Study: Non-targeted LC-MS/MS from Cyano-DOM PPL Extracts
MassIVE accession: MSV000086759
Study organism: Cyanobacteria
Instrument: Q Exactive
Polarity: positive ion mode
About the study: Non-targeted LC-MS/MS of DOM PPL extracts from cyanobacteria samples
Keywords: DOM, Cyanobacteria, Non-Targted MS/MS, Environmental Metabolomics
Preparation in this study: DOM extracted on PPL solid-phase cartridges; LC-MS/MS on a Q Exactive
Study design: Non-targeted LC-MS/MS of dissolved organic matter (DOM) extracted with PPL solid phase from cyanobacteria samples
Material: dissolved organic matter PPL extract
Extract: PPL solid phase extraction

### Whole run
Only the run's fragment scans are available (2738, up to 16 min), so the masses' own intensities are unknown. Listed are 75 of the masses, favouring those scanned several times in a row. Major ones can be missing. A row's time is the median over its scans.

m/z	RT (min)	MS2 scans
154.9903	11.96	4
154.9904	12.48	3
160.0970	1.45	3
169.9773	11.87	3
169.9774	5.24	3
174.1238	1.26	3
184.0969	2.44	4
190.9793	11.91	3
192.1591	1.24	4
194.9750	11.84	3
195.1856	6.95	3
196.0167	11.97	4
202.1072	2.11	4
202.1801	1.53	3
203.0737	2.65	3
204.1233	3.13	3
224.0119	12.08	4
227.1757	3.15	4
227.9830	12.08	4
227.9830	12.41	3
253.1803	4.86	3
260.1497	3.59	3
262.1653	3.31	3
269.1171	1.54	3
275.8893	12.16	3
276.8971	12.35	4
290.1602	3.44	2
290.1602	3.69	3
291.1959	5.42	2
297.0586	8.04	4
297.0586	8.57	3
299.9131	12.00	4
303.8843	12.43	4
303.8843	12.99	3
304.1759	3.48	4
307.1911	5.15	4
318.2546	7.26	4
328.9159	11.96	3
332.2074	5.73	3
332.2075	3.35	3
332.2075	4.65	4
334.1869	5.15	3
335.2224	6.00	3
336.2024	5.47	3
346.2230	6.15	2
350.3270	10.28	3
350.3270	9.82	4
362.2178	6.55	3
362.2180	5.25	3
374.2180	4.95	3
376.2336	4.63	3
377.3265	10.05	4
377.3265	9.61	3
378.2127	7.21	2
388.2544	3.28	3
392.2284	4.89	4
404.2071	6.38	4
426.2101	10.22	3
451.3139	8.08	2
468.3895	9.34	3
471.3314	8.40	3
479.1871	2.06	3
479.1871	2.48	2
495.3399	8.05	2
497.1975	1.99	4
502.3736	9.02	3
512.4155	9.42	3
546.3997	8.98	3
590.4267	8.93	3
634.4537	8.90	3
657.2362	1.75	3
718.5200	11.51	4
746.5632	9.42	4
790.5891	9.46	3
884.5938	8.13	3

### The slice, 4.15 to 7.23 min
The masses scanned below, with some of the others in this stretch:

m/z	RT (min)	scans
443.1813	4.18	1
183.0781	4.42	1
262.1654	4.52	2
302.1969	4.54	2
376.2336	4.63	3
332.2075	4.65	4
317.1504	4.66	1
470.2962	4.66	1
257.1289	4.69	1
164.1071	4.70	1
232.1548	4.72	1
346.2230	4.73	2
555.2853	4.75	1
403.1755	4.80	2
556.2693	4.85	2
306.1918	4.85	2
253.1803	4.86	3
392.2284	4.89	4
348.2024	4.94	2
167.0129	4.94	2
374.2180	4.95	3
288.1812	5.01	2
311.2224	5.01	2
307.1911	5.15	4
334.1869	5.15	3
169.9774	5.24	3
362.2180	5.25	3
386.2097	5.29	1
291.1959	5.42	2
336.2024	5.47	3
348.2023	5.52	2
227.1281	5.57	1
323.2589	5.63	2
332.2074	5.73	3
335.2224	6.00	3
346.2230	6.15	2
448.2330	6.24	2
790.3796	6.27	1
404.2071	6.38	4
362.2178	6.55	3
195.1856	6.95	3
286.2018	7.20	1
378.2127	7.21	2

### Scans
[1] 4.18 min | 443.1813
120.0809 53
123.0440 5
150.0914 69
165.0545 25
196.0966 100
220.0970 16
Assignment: Ion C23H27N2O7+, likely [M+H]+ of C23H26N2O7; structure open. Confidence 1.00. Likely class: Carboxylic acids and derivatives.
Fragment ions:
220.0970 = C12H14NO3+
196.0966 = C10H14NO3+
165.0545 = C9H9O3+
150.0914 = C9H12NO+
123.0440 = C7H7O2+
120.0809 = C8H10N+
Possible structures for C23H26N2O7 [M+H]+ (probability):
CN(C(=O)C(Cc1ccccc1)NC(=O)CCC(=O)O)C(Cc1ccc(O)cc1)C(=O)O (in silico) 16%
none of these 84%

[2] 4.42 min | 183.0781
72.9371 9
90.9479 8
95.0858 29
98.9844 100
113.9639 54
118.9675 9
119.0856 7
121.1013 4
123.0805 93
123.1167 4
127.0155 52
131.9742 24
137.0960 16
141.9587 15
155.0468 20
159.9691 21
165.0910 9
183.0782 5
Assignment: Tentatively Triethyl phosphate, CCOP(=O)(OCC)OCC or a related isomer (C6H15O4P, [M+H]+). Some main peaks are unassigned, so the spectrum may be mixed.

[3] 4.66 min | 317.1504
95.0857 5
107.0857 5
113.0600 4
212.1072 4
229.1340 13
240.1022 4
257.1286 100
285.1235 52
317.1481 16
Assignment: Ion C17H21N2O4+, likely [M+H]+ of C17H20N2O4; structure open. Confidence 0.81.
Fragment ions:
317.1481 = precursor
285.1235 = C16H17N2O3+
257.1286 = C15H17N2O2+
240.1022 = C15H14NO2+
229.1340 = C14H17N2O+
212.1072 = C14H14NO+
113.0600 = C6H9O2+
107.0857 = C8H11+
95.0857 = C7H11+

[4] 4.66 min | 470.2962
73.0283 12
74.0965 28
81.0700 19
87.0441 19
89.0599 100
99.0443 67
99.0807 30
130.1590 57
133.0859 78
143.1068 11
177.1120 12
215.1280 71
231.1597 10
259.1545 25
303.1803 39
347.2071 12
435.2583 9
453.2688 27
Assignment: Best ion formula, uncertain: C21H44NO10+. Confidence 0.82.
Fragment ions:
453.2688 = C21H41O10+
435.2583 = C21H39O9+
231.1597 = C12H23O4+
215.1280 = C11H19O4+
177.1120 = C8H17O4+
143.1068 = C8H15O2+
133.0859 = C6H13O3+
99.0807 = C6H11O+
99.0443 = C5H7O2+
89.0599 = C4H9O2+
87.0441 = C4H7O2+
81.0700 = C6H9+
73.0283 = C3H5O2+

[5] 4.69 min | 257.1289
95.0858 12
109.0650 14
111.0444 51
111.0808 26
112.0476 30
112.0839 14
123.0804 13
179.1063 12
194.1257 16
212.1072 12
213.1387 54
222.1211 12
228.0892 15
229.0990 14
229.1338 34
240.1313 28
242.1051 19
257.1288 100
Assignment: Best ion formula, uncertain: C15H17N2O2+. Confidence 0.77.
Fragment ions:
257.1288 = precursor
242.1051 = C14H14N2O2+•
229.1338 = C14H17N2O+
228.0892 = C13H12N2O2+•
213.1387 = C14H17N2+
212.1072 = C14H14NO+
179.1063 = C11H15O2+
123.0804 = C8H11O+
111.0808 = C7H11O+
111.0444 = C6H7O2+
109.0650 = C7H9O+
95.0858 = C7H11+

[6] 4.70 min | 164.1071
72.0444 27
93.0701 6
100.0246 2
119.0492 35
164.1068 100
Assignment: Ion C10H14NO+, likely [M+H]+ of C10H13NO; structure open. Confidence 0.98.
Fragment ions:
164.1068 = precursor
119.0492 = C8H7O+
93.0701 = C7H9+
72.0444 = C3H6NO+
Possible structures for C10H13NO [M+H]+ (probability):
N,N,4-trimethylbenzamide, Cc1ccc(C(=O)N(C)C)cc1 9%
n,n,3-trimethylbenzamide, Cc1cccc(C(=O)N(C)C)c1 8%
N,N-dimethylcyclohepta-2,4,6-triene-1-carboxamide, CN(C)C(=O)C1C=CC=CC=C1 4%
none of these 79%

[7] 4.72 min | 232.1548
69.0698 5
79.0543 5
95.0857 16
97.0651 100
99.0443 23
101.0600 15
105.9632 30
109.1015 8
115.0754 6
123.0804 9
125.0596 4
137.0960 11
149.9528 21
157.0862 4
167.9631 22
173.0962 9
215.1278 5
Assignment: Ion C11H22NO4+, likely [M+NH4]+ of C11H18O4; structure open. Confidence 0.82.
Fragment ions:
215.1278 = C11H19O4+
157.0862 = C8H13O3+
137.0960 = C9H13O+
125.0596 = C7H9O2+
123.0804 = C8H11O+
115.0754 = C6H11O2+
109.1015 = C8H13+
101.0600 = C5H9O2+
99.0443 = C5H7O2+
97.0651 = C6H9O+
95.0857 = C7H11+
79.0543 = C6H7+
69.0698 = C5H9+

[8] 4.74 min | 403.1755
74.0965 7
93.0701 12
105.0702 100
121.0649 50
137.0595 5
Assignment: Ion C22H27O7+, likely [M+H]+ of C22H26O7; structure open. Confidence 0.81.
Fragment ions:
137.0595 = C8H9O2+
121.0649 = C8H9O+
105.0702 = C8H9+
93.0701 = C7H9+
Possible structures for C22H26O7 [M+H]+ (probability):
Cc1ccc(C2OC3COC(c4ccc(CO)cc4)OC3C(C(O)CO)O2)cc1 (in silico) 15%
none of these 85%

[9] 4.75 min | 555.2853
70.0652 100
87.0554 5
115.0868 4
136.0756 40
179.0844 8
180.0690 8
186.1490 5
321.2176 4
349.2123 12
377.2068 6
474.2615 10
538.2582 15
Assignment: Best ion formula, uncertain: C26H43N4O7S+. Confidence 0.90.
Fragment ions:
538.2582 = C26H40N3O7S+
349.2123 = C19H29N2O4+
321.2176 = C18H29N2O3+
186.1490 = C10H20NO2+
180.0690 = C6H14NO3S+
179.0844 = C6H15N2O2S+
136.0756 = C8H10NO+
115.0868 = C5H11N2O+
87.0554 = C3H7N2O+
70.0652 = C4H8N+

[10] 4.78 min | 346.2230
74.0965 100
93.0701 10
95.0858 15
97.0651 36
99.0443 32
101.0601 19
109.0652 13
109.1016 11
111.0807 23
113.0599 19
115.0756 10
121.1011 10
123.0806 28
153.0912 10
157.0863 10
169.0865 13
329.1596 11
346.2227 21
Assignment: Best ion formula, uncertain: C17H32NO6+. A better scan would help confirm this. Confidence 0.77.
Fragment ions:
346.2227 = precursor
169.0865 = C9H13O3+
157.0863 = C8H13O3+
153.0912 = C9H13O2+
123.0806 = C8H11O+
121.1011 = C9H13+
115.0756 = C6H11O2+
113.0599 = C6H9O2+
111.0807 = C7H11O+
109.1016 = C8H13+
109.0652 = C7H9O+
101.0601 = C5H9O2+
99.0443 = C5H7O2+
97.0651 = C6H9O+
95.0858 = C7H11+
93.0701 = C7H9+

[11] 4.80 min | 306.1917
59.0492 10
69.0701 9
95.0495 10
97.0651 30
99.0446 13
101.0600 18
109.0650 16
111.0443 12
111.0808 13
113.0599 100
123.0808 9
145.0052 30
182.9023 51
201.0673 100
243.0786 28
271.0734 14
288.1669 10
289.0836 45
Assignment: Ion C14H28NO6+, likely [M+NH4]+ of C14H24O6; structure open. Some main peaks are unassigned, so the spectrum may be mixed.

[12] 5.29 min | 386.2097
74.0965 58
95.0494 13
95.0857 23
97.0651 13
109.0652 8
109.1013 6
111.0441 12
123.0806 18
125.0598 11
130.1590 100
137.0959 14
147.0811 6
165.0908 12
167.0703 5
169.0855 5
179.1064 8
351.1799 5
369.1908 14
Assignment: Low-mass fragments fit 130.1590 C8H20N+, 109.1013 C8H13+, 109.0652 C7H9O+, 95.0857 C7H11+, 74.0965 C4H12N+. Candidate ion formulas, none certain: C19H33NO5P+, score 0.42.

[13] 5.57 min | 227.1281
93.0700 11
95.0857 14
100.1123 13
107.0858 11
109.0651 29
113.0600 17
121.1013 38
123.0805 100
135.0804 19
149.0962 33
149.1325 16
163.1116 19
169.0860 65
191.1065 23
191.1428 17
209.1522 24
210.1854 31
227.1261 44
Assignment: Ion C12H19O4+, likely [M+H]+ of C12H18O4; structure open. Confidence 0.83.
Fragment ions:
227.1261 = precursor
191.1065 = C12H15O2+
169.0860 = C9H13O3+
163.1116 = C11H15O+
149.1325 = C11H17+
149.0962 = C10H13O+
135.0804 = C9H11O+
123.0805 = C8H11O+
121.1013 = C9H13+
113.0600 = C6H9O2+
109.0651 = C7H9O+
107.0858 = C8H11+
95.0857 = C7H11+
93.0700 = C7H9+

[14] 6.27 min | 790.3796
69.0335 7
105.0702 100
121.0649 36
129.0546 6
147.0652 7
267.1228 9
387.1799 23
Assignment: Ion C44H56NO12+, likely [2M+NH4]+ of C22H26O6; structure open. Another ion of the same compound would help confirm this. Confidence 0.90.
Fragment ions:
387.1799 = C22H27O6+
267.1228 = C14H19O5+
147.0652 = C6H11O4+
129.0546 = C6H9O3+
121.0649 = C8H9O+
105.0702 = C8H9+
69.0335 = C4H5O+

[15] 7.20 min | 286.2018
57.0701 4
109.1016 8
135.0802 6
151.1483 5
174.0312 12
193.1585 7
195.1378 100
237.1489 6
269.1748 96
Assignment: Composition C15H28NO4+; not identified further. Confidence 1.00.
Fragment ions:
269.1748 = C15H25O4+
237.1489 = C14H21O3+
195.1378 = C12H19O2+
193.1585 = C13H21O+
151.1483 = C11H19+
135.0802 = C9H11O+
109.1016 = C8H13+
57.0701 = C4H9+

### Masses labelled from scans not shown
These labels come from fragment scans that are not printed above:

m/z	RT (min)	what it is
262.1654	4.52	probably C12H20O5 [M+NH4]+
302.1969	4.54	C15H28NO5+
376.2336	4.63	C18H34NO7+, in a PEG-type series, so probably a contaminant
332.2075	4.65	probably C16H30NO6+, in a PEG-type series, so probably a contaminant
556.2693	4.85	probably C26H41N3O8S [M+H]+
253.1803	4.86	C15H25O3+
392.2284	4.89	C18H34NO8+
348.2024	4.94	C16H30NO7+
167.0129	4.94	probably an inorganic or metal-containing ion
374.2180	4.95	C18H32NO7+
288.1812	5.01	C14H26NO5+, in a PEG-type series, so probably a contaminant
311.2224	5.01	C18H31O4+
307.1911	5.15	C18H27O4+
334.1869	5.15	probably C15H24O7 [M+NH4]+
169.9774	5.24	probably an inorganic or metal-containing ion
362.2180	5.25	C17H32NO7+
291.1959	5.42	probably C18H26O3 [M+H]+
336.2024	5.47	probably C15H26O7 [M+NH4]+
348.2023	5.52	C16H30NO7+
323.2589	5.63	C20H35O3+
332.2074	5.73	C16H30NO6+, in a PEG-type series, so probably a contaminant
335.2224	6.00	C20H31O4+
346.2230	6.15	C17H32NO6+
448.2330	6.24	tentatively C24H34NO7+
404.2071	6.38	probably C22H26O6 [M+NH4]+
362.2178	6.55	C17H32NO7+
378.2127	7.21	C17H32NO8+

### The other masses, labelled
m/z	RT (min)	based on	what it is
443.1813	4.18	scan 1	probably C23H26N2O7 [M+H]+
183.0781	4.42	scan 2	tentatively Triethyl phosphate or an isomer, C6H15O4P [M+H]+ (the spectrum may be mixed), usually a lab contaminant
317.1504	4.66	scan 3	probably C17H20N2O4 [M+H]+
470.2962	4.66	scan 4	tentatively C21H44NO10+
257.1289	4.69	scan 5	tentatively C15H17N2O2+
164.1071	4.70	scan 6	probably C10H13NO [M+H]+
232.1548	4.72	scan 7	probably C11H18O4 [M+NH4]+
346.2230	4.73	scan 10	tentatively C17H32NO6+
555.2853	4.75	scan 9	tentatively C26H43N4O7S+
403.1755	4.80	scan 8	probably C22H26O7 [M+H]+
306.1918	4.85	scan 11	probably C14H24O6 [M+NH4]+ (the spectrum may be mixed)
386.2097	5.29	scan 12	not assigned
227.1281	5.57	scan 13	probably C12H18O4 [M+H]+
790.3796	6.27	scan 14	probably C22H26O6 [2M+NH4]+
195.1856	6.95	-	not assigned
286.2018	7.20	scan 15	C15H28NO4+